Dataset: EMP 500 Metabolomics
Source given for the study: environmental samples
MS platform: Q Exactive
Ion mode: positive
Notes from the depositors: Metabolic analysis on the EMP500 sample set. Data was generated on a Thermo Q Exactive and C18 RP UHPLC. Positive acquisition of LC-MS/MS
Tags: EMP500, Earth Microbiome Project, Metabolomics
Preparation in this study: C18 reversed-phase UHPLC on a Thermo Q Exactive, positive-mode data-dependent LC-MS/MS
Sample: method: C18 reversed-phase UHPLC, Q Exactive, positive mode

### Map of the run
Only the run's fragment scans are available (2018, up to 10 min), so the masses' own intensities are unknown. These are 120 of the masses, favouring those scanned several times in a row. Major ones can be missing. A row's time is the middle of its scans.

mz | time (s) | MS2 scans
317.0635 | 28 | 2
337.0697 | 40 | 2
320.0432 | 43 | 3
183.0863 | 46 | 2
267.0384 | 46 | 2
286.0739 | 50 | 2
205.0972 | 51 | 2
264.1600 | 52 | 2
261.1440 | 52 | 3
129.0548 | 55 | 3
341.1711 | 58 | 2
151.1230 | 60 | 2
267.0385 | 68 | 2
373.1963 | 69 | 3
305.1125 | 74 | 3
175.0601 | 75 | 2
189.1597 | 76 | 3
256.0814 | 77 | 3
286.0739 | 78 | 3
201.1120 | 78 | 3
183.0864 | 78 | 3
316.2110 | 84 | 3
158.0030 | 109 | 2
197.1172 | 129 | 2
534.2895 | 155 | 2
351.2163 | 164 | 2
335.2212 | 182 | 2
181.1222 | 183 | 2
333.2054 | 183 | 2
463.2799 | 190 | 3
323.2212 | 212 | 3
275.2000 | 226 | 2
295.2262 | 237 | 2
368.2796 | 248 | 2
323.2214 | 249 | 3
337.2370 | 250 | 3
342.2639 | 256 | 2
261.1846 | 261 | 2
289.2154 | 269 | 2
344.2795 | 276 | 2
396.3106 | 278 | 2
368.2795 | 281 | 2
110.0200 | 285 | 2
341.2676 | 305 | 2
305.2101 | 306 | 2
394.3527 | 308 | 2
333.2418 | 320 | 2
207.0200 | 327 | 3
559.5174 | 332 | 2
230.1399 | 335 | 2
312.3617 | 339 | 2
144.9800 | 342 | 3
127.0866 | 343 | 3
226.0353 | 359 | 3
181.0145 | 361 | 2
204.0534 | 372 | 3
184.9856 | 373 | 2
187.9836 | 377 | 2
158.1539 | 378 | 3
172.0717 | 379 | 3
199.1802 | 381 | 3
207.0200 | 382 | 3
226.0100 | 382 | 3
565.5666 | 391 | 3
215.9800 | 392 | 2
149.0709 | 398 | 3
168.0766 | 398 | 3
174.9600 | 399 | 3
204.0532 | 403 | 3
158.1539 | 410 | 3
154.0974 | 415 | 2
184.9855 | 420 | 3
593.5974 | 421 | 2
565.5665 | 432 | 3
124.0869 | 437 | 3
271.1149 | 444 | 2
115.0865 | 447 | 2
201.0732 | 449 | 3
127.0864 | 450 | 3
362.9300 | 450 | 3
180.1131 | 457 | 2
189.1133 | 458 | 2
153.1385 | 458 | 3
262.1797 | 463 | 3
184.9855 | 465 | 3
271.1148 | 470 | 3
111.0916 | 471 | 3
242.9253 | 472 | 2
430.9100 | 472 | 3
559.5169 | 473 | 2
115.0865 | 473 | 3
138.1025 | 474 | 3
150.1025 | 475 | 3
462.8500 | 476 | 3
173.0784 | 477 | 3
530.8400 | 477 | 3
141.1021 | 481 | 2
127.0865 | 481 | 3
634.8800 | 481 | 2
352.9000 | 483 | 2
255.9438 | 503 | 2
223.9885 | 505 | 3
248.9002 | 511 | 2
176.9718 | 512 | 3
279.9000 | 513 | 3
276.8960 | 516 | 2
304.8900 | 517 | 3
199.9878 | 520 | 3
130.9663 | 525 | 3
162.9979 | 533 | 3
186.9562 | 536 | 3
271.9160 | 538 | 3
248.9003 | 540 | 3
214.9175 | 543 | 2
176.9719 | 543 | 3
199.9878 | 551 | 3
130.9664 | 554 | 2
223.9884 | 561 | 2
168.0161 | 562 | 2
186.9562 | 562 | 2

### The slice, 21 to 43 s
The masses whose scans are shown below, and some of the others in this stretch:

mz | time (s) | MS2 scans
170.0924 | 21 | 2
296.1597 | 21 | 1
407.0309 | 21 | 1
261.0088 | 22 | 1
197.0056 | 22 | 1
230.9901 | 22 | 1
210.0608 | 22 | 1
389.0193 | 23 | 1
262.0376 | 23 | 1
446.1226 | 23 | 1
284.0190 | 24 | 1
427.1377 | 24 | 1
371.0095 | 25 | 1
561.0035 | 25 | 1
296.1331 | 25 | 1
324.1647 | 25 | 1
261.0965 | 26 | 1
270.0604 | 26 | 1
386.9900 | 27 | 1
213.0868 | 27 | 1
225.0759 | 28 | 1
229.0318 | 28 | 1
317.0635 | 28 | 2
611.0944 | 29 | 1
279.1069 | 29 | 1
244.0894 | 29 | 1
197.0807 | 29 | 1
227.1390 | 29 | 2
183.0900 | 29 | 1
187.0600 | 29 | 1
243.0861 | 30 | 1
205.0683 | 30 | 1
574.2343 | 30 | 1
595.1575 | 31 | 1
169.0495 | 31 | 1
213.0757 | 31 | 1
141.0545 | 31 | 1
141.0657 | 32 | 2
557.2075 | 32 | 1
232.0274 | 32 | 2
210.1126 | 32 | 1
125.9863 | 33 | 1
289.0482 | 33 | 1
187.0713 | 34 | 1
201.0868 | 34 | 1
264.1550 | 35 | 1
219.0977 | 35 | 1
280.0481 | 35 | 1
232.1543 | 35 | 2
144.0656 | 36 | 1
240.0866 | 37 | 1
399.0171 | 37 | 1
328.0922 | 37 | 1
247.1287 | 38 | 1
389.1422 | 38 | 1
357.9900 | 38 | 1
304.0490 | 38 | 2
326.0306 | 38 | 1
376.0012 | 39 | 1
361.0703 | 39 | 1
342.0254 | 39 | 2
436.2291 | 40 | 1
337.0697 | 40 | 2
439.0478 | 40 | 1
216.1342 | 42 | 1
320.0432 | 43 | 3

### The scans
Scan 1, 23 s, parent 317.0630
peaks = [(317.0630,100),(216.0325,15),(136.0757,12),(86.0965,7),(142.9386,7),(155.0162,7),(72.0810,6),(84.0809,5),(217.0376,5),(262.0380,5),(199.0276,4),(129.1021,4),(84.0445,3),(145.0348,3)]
Fragments with one fitting formula: 86.0965 C5H12N+, 84.0809 C5H10N+, 84.0445 C4H6NO+, 72.0810 C4H10N+. Possible markers: 86.0965 (leucine or isoleucine immonium), 84.0809 (lysine or pipecolate immonium), 84.0445 (glutamate or glutamine fragment). No formula scored well. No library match.

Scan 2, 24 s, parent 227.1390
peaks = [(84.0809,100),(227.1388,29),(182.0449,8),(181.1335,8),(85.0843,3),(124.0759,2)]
Likely formula C11H18N2O3 ([M+H]+, ion C11H19N2O3+). Class: Carboxylic acids and derivatives.
Fragment ions:
- 227.1388 = C11H19N2O3+ precursor
- 181.1335 = C10H17N2O+ (loss of CH2O2)
- 84.0809 = C5H10N+

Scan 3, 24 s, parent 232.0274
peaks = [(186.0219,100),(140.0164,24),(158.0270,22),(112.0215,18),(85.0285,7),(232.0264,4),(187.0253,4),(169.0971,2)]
Likely formula C8H9NO5S ([M+H]+, ion C8H10NO5S+).
Chance of each structure for C8H9NO5S [M+H]+:
- 0.38 O=C(O)C1CSC2(C(=O)O)CCC(=O)N12
- 0.62 not listed
Fragment ions:
- 232.0264 = C8H10NO5S+ precursor
- 186.0219 = C7H8NO3S+ (loss of CH2O2)
- 158.0270 = C6H8NO2S+ (loss of C2H2O3)
- 140.0164 = C6H6NOS+ (loss of C2H4O4)
- 112.0215 = C5H6NS+
- 85.0285 = C4H5O2+

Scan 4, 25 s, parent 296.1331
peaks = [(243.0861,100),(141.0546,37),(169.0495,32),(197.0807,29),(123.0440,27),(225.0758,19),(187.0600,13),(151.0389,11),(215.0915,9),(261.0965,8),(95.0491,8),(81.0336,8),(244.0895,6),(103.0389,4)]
A weak lead: MG 8:2;O4, C11H18O8, [M+NH4]+.
Fragment ions:
- 261.0965 = C11H17O7+ (loss of H2O + NH3)
- 243.0861 = C11H15O6+ (loss of 2 H2O + NH3)
- 225.0758 = C11H13O5+
- 215.0915 = C10H15O5+
- 197.0807 = C10H13O4+
- 187.0600 = C8H11O5+
- 169.0495 = C8H9O4+
- 151.0389 = C8H7O3+
- 141.0546 = C7H9O3+
- 123.0440 = C7H7O2+
- 103.0389 = C4H7O3+
- 95.0491 = C6H7O+
- 81.0336 = C5H5O+

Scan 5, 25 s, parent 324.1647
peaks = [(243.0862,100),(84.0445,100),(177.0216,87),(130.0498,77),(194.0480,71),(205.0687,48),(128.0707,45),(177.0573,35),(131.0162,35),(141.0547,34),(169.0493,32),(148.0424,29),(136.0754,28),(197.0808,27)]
Fragments with one fitting formula: 130.0498 C5H8NO3+, 84.0445 C4H6NO+. Possible markers: 84.0445 (glutamate or glutamine fragment). No formula scored well. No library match.

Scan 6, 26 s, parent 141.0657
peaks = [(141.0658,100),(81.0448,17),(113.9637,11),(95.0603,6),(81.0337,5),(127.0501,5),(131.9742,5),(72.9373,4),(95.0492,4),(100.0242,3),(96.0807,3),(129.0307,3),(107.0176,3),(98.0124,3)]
Likely formula C6H8N2O2 ([M+H]+, ion C6H9N2O2+).

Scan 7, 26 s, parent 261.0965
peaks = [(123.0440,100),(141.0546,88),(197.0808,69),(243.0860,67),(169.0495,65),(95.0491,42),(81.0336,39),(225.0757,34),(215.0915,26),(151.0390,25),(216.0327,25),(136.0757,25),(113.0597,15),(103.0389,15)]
Appears at about the same time as scan 4, and the two masses fit one molecule, C11H18O8, as [M+NH4]+ there and [M+H-H2O]+ here. So this ion is probably C11H17O7+.
Fragment ions:
- 243.0860 = C11H15O6+ (loss of H2O)
- 225.0757 = C11H13O5+ (loss of 2 H2O)
- 215.0915 = C10H15O5+ (loss of CH2O2)
- 197.0808 = C10H13O4+ (loss of CH2O2 + H2O)
- 169.0495 = C8H9O4+ (loss of C3H8O3)
- 151.0390 = C8H7O3+
- 141.0546 = C7H9O3+
- 123.0440 = C7H7O2+
- 113.0597 = C6H9O2+
- 103.0389 = C4H7O3+
- 95.0491 = C6H7O+
- 81.0336 = C5H5O+

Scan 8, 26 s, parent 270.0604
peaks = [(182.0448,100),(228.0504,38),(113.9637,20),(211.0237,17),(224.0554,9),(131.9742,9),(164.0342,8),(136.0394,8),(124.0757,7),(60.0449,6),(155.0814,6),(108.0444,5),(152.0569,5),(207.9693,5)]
Likely formula C11H11NO7 ([M+H]+, ion C11H12NO7+).
Chance of each structure for C11H11NO7 [M+H]+:
- 0.15 CC(=O)NC(Cc1cc(C(=O)O)oc(=O)c1)C(=O)O (in silico)
- 0.85 not listed
Fragment ions:
- 228.0504 = C9H10NO6+ (loss of C2H2O)
- 224.0554 = C10H10NO5+ (loss of CH2O2)
- 211.0237 = C9H7O6+ (loss of C2H5NO)
- 182.0448 = C8H8NO4+ (loss of C3H4O3)
- 164.0342 = C8H6NO3+
- 136.0394 = C7H6NO2+
- 124.0757 = C7H10NO+
- 108.0444 = C6H6NO+
- 60.0449 = C2H6NO+

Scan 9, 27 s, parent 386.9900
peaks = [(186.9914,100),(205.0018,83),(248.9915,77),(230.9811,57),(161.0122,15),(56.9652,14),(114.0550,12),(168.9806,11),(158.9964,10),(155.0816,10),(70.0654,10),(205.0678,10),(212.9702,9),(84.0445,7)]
Reads as metal adduct ion.

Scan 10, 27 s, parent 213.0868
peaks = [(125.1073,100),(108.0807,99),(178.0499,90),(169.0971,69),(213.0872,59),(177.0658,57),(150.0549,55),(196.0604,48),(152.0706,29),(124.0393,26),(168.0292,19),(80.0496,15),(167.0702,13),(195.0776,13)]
Likely formula C9H12N2O4 ([M+H]+, ion C9H13N2O4+).
Chance of each structure for C9H12N2O4 [M+H]+:
- 0.11 NCCCc1c(C(=O)O)c[nH]c1C(=O)O (in silico)
- 0.03 1-amino-3-propylpyrrole-2,4-dicarboxylic acid, CCCc1c(C(=O)O)cn(N)c1C(=O)O
- 0.03 NCCCc1c[nH]c(C(=O)O)c1C(=O)O (in silico)
- 0.83 not listed
Fragment ions:
- 213.0872 = C9H13N2O4+ precursor
- 196.0604 = C9H10NO4+ (loss of NH3)
- 195.0776 = C9H11N2O3+ (loss of H2O)
- 178.0499 = C9H8NO3+ (loss of H2O + NH3)
- 177.0658 = C9H9N2O2+ (loss of 2 H2O)
- 169.0971 = C8H13N2O2+ (loss of CO2)
- 168.0292 = C7H6NO4+ (loss of C2H7N)
- 152.0706 = C8H10NO2+ (loss of CH3NO2)
- 150.0549 = C8H8NO2+ (loss of CH5NO2)
- 125.1073 = C7H13N2+ (loss of C2O4)
- 124.0393 = C6H6NO2+ (loss of C3H7NO2)
- 108.0807 = C7H10N+
- 80.0496 = C5H6N+

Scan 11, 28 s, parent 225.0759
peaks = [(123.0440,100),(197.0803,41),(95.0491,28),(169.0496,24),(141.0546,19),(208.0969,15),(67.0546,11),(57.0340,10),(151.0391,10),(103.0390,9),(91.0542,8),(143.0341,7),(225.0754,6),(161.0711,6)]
The ion is C11H13O5+.
Fragment ions:
- 225.0754 = C11H13O5+ precursor
- 197.0803 = C10H13O4+ (loss of CO)
- 169.0496 = C8H9O4+ (loss of C3H4O)
- 151.0391 = C8H7O3+ (loss of C3H6O2)
- 143.0341 = C6H7O4+ (loss of C5H6O)
- 141.0546 = C7H9O3+ (loss of C4H4O2)
- 123.0440 = C7H7O2+
- 103.0390 = C4H7O3+
- 95.0491 = C6H7O+
- 91.0542 = C7H7+
- 67.0546 = C5H7+
- 57.0340 = C3H5O+

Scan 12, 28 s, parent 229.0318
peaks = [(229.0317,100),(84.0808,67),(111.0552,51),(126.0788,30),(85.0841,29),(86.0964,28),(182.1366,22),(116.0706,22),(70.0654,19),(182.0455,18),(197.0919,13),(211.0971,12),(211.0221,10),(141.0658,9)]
Precursor loses H2O to 211.0221. No formula scored well. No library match.

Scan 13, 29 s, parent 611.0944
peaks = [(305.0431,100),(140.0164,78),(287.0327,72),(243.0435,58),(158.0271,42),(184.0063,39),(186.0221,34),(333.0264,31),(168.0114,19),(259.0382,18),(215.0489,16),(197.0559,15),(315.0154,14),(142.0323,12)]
No formula scored well. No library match.

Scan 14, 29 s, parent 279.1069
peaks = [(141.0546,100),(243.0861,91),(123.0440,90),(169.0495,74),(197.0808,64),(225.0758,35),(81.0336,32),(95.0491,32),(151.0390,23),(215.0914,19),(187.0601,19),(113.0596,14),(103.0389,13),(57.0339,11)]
Comes out with scan 4, and together they fit one molecule, C11H18O8, as [M+NH4]+ there and [M+H]+ here. The ion is then C11H19O8+.
Fragment ions:
- 243.0861 = C11H15O6+ (loss of 2 H2O)
- 225.0758 = C11H13O5+ (loss of 3 H2O)
- 215.0914 = C10H15O5+ (loss of CH2O2 + H2O)
- 197.0808 = C10H13O4+
- 187.0601 = C8H11O5+ (loss of C3H8O3)
- 169.0495 = C8H9O4+
- 151.0390 = C8H7O3+
- 141.0546 = C7H9O3+
- 123.0440 = C7H7O2+
- 113.0596 = C6H9O2+
- 103.0389 = C4H7O3+
- 95.0491 = C6H7O+
- 81.0336 = C5H5O+
- 57.0339 = C3H5O+

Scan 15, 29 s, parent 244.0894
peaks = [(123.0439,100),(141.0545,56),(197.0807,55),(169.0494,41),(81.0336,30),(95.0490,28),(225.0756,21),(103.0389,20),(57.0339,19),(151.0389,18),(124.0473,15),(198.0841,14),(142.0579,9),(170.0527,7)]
Fragments with one fitting formula: 103.0389 C4H7O3+, 57.0339 C3H5O+. No formula scored well. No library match.

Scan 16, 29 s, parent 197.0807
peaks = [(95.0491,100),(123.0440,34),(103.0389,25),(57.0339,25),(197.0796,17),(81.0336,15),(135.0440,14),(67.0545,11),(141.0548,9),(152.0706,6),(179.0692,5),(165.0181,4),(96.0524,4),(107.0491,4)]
The ion is C10H13O4+.
Fragment ions:
- 197.0796 = C10H13O4+ precursor
- 141.0548 = C7H9O3+ (loss of C3H4O)
- 135.0440 = C8H7O2+ (loss of C2H6O2)
- 123.0440 = C7H7O2+ (loss of C3H6O2)
- 107.0491 = C7H7O+ (loss of C3H6O3)
- 103.0389 = C4H7O3+ (loss of C6H6O)
- 95.0491 = C6H7O+
- 81.0336 = C5H5O+
- 67.0545 = C5H7+
- 57.0339 = C3H5O+

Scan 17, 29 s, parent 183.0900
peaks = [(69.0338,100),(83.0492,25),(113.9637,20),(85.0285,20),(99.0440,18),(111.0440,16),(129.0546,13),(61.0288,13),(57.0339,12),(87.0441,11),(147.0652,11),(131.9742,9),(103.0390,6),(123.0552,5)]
Fragments with one fitting formula: 61.0288 C2H5O2+. Candidate ion formulas, none certain: C5H16N2O3P+, score 0.46. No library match.

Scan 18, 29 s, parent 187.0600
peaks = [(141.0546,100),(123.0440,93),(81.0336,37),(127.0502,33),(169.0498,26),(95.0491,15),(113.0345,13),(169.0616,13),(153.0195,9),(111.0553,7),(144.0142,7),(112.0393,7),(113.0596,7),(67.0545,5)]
Likely formula C8H10O5 ([M+H]+, ion C8H11O5+).
Fragment ions:
- 169.0498 = C8H9O4+ (loss of H2O)
- 141.0546 = C7H9O3+ (loss of CH2O2)
- 123.0440 = C7H7O2+ (loss of CH2O2 + H2O)
- 113.0596 = C6H9O2+ (loss of C2H2O3)
- 95.0491 = C6H7O+ (loss of C2H4O4)
- 81.0336 = C5H5O+
- 67.0545 = C5H7+

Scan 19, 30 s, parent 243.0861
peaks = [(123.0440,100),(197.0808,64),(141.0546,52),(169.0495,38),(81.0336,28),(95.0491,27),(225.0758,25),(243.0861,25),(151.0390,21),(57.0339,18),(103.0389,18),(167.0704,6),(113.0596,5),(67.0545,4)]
Elutes with scan 4, and together they fit one molecule, C11H18O8, as [M+NH4]+ there and [M+H-2H2O]+ here. That would make the ion C11H15O6+.
Fragment ions:
- 243.0861 = C11H15O6+ precursor
- 225.0758 = C11H13O5+ (loss of H2O)
- 197.0808 = C10H13O4+ (loss of CH2O2)
- 169.0495 = C8H9O4+ (loss of C3H6O2)
- 167.0704 = C9H11O3+ (loss of C2H4O3)
- 151.0390 = C8H7O3+ (loss of C3H8O3)
- 141.0546 = C7H9O3+
- 123.0440 = C7H7O2+
- 113.0596 = C6H9O2+
- 103.0389 = C4H7O3+
- 95.0491 = C6H7O+
- 81.0336 = C5H5O+
- 67.0545 = C5H7+
- 57.0339 = C3H5O+

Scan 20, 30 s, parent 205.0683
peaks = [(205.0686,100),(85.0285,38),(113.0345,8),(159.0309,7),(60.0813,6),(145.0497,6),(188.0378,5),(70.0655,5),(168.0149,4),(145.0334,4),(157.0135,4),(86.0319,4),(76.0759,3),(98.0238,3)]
Fragments with one fitting formula: 113.0345 C4H5N2O2+, 98.0238 C4H4NO2+, 70.0655 C4H8N+. Candidate ion formulas, none certain: C7H10N4NaO2+, score 0.16. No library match.

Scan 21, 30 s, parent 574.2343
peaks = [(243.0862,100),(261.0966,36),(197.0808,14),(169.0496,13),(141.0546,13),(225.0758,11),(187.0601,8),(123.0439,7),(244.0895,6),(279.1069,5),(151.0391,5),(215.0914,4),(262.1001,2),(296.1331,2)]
Likely formula C22H36O16 ([M+NH4]+, ion C22H40NO16+).
Fragment ions:
- 279.1069 = C11H19O8+
- 261.0966 = C11H17O7+
- 243.0862 = C11H15O6+
- 225.0758 = C11H13O5+
- 215.0914 = C10H15O5+
- 197.0808 = C10H13O4+
- 187.0601 = C8H11O5+
- 169.0496 = C8H9O4+
- 151.0391 = C8H7O3+
- 141.0546 = C7H9O3+
- 123.0439 = C7H7O2+

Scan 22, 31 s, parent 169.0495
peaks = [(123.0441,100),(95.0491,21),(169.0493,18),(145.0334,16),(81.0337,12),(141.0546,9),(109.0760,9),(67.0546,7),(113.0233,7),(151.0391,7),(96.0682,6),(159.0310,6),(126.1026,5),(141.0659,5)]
Elutes with scan 18, and together they fit one molecule, C8H10O5, as [M+H]+ there and [M+H-H2O]+ here. So this ion is probably C8H9O4+.
Fragment ions:
- 169.0493 = C8H9O4+ precursor
- 151.0391 = C8H7O3+ (loss of H2O)
- 141.0546 = C7H9O3+ (loss of CO)
- 123.0441 = C7H7O2+ (loss of CH2O2)
- 113.0233 = C5H5O3+ (loss of C3H4O)
- 95.0491 = C6H7O+ (loss of C2H2O3)
- 81.0337 = C5H5O+ (loss of C3H4O3)
- 67.0546 = C5H7+

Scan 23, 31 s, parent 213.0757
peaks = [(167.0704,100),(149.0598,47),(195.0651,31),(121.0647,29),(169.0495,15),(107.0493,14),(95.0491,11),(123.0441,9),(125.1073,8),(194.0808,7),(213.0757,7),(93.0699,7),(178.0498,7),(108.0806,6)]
Likely formula C10H12O5 ([M+H]+, ion C10H13O5+).
Fragment ions:
- 213.0757 = C10H13O5+ precursor
- 195.0651 = C10H11O4+ (loss of H2O)
- 169.0495 = C8H9O4+ (loss of C2H4O)
- 167.0704 = C9H11O3+ (loss of CH2O2)
- 149.0598 = C9H9O2+ (loss of CH2O2 + H2O)
- 123.0441 = C7H7O2+ (loss of C3H6O3)
- 121.0647 = C8H9O+ (loss of C2H4O4)
- 107.0493 = C7H7O+
- 95.0491 = C6H7O+
- 93.0699 = C7H9+

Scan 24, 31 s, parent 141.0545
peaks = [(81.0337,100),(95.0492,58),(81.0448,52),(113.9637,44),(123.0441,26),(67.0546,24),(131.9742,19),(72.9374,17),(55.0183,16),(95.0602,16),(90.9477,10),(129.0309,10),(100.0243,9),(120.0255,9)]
Likely formula C7H8O3 ([M+H]+, ion C7H9O3+).
Chance of each structure for C7H8O3 [M+H]+:
- 0.19 3-(furan-2-yl)propanoic acid, O=C(O)CCc1ccco1
- 0.03 Furfuryl acetate, CC(=O)OCc1ccco1
- 0.78 not listed
Fragment ions:
- 123.0441 = C7H7O2+ (loss of H2O)
- 95.0492 = C6H7O+ (loss of CH2O2)
- 81.0337 = C5H5O+ (loss of C2H4O2)
- 67.0546 = C5H7+ (loss of C2H2O3)
- 55.0183 = C3H3O+ (loss of C4H6O2)

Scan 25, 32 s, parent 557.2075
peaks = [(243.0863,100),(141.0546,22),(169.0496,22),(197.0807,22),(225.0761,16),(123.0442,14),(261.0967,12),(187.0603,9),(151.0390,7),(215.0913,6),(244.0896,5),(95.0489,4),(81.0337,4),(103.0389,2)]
Appears at about the same time as scan 21, and together they fit one molecule, C22H36O16, as [M+NH4]+ there and [M+H]+ here. That would make the ion C22H37O16+.
Fragment ions:
- 261.0967 = C11H17O7+
- 243.0863 = C11H15O6+
- 225.0761 = C11H13O5+
- 215.0913 = C10H15O5+
- 197.0807 = C10H13O4+
- 187.0603 = C8H11O5+
- 169.0496 = C8H9O4+
- 151.0390 = C8H7O3+
- 141.0546 = C7H9O3+
- 123.0442 = C7H7O2+

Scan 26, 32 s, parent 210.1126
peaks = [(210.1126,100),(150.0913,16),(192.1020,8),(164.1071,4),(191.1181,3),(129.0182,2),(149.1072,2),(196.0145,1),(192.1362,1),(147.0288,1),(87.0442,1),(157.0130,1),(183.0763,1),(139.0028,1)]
Likely formula C11H15NO3 ([M+H]+, ion C11H16NO3+). A better scan would help confirm this.
Fragment ions:
- 210.1126 = C11H16NO3+ precursor
- 192.1020 = C11H14NO2+ (loss of H2O)
- 164.1071 = C10H14NO+ (loss of CH2O2)
- 150.0913 = C9H12NO+ (loss of C2H4O2)
- 87.0442 = C4H7O2+

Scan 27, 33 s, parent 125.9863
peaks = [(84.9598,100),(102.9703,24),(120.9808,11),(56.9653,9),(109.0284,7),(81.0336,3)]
Reads as calcium adduct ion (CaC3H4NO2+).

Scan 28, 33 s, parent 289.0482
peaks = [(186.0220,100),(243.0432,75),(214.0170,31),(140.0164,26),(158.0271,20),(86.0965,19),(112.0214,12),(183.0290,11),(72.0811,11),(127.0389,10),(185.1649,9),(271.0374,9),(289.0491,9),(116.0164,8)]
Likely formula C10H12N2O6S ([M+H]+, ion C10H13N2O6S+). Class: Carboxylic acids and derivatives.
Fragment ions:
- 289.0491 = C10H13N2O6S+ precursor
- 271.0374 = C10H11N2O5S+ (loss of H2O)
- 243.0432 = C9H11N2O4S+ (loss of CH2O2)
- 214.0170 = C8H8NO4S+ (loss of C2H5NO2)
- 186.0220 = C7H8NO3S+
- 183.0290 = C8H7O5+
- 158.0271 = C6H8NO2S+
- 140.0164 = C6H6NOS+
- 127.0389 = C6H7O3+
- 116.0164 = C4H6NOS+
- 112.0214 = C5H6NS+
- 72.0811 = C4H10N+

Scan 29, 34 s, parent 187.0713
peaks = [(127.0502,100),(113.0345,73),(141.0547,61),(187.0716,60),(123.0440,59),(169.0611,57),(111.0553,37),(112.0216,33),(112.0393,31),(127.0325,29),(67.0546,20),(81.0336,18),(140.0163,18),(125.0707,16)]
Likely formula C7H10N2O4 ([M+H]+, ion C7H11N2O4+).
Fragment ions:
- 187.0716 = C7H11N2O4+ precursor
- 169.0611 = C7H9N2O3+ (loss of H2O)
- 127.0502 = C5H7N2O2+ (loss of C2H4O2)
- 125.0707 = C6H9N2O+ (loss of CH2O3)
- 113.0345 = C4H5N2O2+ (loss of C3H6O2)
- 112.0393 = C5H6NO2+ (loss of C2H5NO2)
- 111.0553 = C5H7N2O+ (loss of C2H4O3)
- 81.0336 = C5H5O+
- 67.0546 = C5H7+

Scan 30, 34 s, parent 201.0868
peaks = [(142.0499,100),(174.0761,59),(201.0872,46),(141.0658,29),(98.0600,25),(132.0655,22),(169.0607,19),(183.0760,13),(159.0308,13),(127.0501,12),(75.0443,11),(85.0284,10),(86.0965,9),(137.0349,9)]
The ion is C8H13N2O4+.
Fragment ions:
- 201.0872 = C8H13N2O4+ precursor
- 183.0760 = C8H11N2O3+ (loss of H2O)
- 174.0761 = C7H12NO4+ (loss of HCN)
- 169.0607 = C7H9N2O3+ (loss of CH4O)
- 142.0499 = C6H8NO3+ (loss of C2H5NO)
- 141.0658 = C6H9N2O2+ (loss of C2H4O2)
- 137.0349 = C6H5N2O2+
- 132.0655 = C5H10NO3+ (loss of C3H3NO)
- 127.0501 = C5H7N2O2+ (loss of C3H6O2)
- 98.0600 = C5H8NO+
- 86.0965 = C5H12N+
- 85.0284 = C4H5O2+
- 75.0443 = C3H7O2+

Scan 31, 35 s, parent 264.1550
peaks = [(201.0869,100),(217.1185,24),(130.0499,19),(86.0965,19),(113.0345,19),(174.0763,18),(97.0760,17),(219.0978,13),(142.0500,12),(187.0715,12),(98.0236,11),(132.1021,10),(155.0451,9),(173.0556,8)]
Tentative composition C10H22N3O5+.
Fragment ions:
- 219.0978 = C8H15N2O5+ (loss of C2H7N)
- 217.1185 = C9H17N2O4+ (loss of CH5NO)
- 201.0869 = C8H13N2O4+
- 187.0715 = C7H11N2O4+
- 174.0763 = C7H12NO4+ (loss of C3H10N2O)
- 142.0500 = C6H8NO3+
- 132.1021 = C6H14NO2+
- 130.0499 = C5H8NO3+
- 113.0345 = C4H5N2O2+
- 98.0236 = C4H4NO2+
- 97.0760 = C5H9N2+
- 86.0965 = C5H12N+

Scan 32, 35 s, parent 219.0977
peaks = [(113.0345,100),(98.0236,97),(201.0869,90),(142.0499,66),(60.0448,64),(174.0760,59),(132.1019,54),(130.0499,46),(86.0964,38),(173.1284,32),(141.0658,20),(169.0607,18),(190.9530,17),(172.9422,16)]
Likely formula C8H14N2O5 ([M+H]+, ion C8H15N2O5+).
Fragment ions:
- 201.0869 = C8H13N2O4+ (loss of H2O)
- 174.0760 = C7H12NO4+ (loss of CH3NO)
- 169.0607 = C7H9N2O3+
- 142.0499 = C6H8NO3+ (loss of C2H7NO2)
- 141.0658 = C6H9N2O2+ (loss of C2H6O3)
- 132.1019 = C6H14NO2+ (loss of C2HNO3)
- 130.0499 = C5H8NO3+ (loss of C3H7NO2)
- 113.0345 = C4H5N2O2+
- 98.0236 = C4H4NO2+
- 86.0964 = C5H12N+
- 60.0448 = C2H6NO+

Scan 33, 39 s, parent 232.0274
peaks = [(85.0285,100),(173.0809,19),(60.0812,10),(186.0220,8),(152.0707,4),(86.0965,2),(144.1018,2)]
Tentative composition C8H10NO5S+.
Fragment ions:
- 186.0220 = C7H8NO3S+ (loss of CH2O2)
- 85.0285 = C4H5O2+

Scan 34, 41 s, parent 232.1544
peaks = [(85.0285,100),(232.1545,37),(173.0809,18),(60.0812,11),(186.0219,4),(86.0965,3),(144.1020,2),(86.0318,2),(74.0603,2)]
CAR 4:0, C11H22NO4, [M]+ (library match). Branching and the place of the chain on the backbone are not determined.
Fragment ions:
- 232.1545 = C11H22NO4+ precursor
- 173.0809 = C8H13O4+ (loss of C3H9N)
- 144.1020 = C7H14NO2+ (loss of C4H8O2)
- 85.0285 = C4H5O2+
- 60.0812 = C3H10N+

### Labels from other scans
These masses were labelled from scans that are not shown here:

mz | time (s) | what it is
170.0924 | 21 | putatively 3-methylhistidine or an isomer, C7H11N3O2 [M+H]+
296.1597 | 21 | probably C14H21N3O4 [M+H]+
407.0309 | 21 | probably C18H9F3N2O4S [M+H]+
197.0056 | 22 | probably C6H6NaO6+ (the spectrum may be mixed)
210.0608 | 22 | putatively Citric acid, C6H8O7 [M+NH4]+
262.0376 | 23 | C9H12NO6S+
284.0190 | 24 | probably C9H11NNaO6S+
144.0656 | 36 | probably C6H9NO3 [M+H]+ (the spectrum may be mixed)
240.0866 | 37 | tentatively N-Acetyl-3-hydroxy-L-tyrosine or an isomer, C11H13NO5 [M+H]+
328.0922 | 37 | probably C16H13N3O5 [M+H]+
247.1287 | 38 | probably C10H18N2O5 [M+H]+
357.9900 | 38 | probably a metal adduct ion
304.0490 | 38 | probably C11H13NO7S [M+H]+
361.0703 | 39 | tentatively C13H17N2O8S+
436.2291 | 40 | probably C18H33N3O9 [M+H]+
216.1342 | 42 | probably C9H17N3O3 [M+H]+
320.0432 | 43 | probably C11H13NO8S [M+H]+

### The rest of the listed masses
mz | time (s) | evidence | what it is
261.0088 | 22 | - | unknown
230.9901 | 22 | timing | probably [M+K]+ of the molecule that gives 210.0608 (putatively Citric acid)
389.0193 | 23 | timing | probably [M+H-H2O]+ of the molecule that gives 407.0309 (C18H9F3N2O4S)
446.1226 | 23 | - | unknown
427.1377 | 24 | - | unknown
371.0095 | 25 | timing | probably [M+H-2H2O]+ of the molecule that gives 407.0309 (C18H9F3N2O4S)
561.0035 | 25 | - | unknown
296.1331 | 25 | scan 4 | tentatively MG 8:2;O4, C11H18O8 [M+NH4]+
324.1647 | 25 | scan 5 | unknown
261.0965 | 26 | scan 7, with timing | probably [M+H-H2O]+ of the molecule that gives 296.1331 (tentatively MG 8:2;O4)
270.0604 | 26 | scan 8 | probably C11H11NO7 [M+H]+
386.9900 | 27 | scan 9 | probably a metal adduct ion
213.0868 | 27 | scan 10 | probably C9H12N2O4 [M+H]+
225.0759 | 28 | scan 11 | C11H13O5+
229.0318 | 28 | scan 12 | unknown
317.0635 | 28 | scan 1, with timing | probably [M+K]+ of the molecule that gives 296.1331 (tentatively MG 8:2;O4)
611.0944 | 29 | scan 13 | unknown
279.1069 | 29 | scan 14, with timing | probably [M+H]+ of the molecule that gives 296.1331 (tentatively MG 8:2;O4)
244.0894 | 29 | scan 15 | unknown
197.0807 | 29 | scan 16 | C10H13O4+
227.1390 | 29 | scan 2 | probably C11H18N2O3 [M+H]+
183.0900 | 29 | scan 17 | unknown
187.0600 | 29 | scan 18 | probably C8H10O5 [M+H]+
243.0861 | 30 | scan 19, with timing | probably [M+H-2H2O]+ of the molecule that gives 296.1331 (tentatively MG 8:2;O4)
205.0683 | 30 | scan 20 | unknown
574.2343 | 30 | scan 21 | probably C22H36O16 [M+NH4]+
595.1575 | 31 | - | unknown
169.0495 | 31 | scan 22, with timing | probably [M+H-H2O]+ of the molecule that gives 187.0600 (C8H10O5)
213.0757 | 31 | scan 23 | probably C10H12O5 [M+H]+
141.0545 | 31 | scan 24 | probably C7H8O3 [M+H]+
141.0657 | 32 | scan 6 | probably C6H8N2O2 [M+H]+
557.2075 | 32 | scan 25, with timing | probably [M+H]+ of the molecule that gives 574.2343 (C22H36O16)
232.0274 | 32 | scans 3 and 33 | probably C8H9NO5S [M+H]+
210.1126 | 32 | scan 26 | probably C11H15NO3 [M+H]+
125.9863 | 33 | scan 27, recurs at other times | probably a calcium adduct ion (perhaps background, or a peak's tail)
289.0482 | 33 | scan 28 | probably C10H12N2O6S [M+H]+
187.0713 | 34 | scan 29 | probably C7H10N2O4 [M+H]+
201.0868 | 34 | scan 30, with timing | probably [M+H-H2O]+ of the molecule that gives 219.0977 (C8H14N2O5)
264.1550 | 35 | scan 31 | tentatively C10H22N3O5+
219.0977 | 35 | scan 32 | probably C8H14N2O5 [M+H]+
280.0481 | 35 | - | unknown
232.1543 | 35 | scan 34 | putatively CAR 4:0, C11H22NO4 [M]+
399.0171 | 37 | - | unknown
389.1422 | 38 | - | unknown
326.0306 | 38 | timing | probably [M+Na]+ of the molecule that gives 304.0490 (C11H13NO7S)
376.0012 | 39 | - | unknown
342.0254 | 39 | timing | probably [M+Na]+ of the molecule that gives 320.0432 (C11H13NO8S)
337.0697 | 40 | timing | probably [M+NH4]+ of the molecule that gives 320.0432 (C11H13NO8S)
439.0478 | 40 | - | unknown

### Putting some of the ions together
- At 21 s, 3 masses probably come from one molecule, C18H9F3N2O4S: 407.0309 [M+H]+, 389.0193 [M+H-H2O]+ and 371.0095 [M+H-2H2O]+.
- At 22 s, 2 masses probably come from one molecule, putatively Citric acid (C6H8O7): 210.0608 [M+NH4]+ and 230.9901 [M+K]+.
- At 25 s, 5 masses probably come from one molecule, tentatively MG 8:2;O4 (C11H18O8): 296.1331 [M+NH4]+, 279.1069 [M+H]+, 317.0635 [M+K]+, 261.0965 [M+H-H2O]+ and 243.0861 [M+H-2H2O]+.
- At 29 s, 2 masses probably come from one molecule, C8H10O5: 187.0600 [M+H]+ and 169.0495 [M+H-H2O]+.
- At 30 s, 2 masses probably come from one molecule, C22H36O16: 574.2343 [M+NH4]+ and 557.2075 [M+H]+.
- At 35 s, 2 masses probably come from one molecule, C8H14N2O5: 219.0977 [M+H]+ and 201.0868 [M+H-H2O]+.
- At 38 s, 2 masses probably come from one molecule, C11H13NO7S: 304.0490 [M+H]+ and 326.0306 [M+Na]+.
- At 43 s, 3 masses probably come from one molecule, C11H13NO8S: 320.0432 [M+H]+, 342.0254 [M+Na]+ and 337.0697 [M+NH4]+.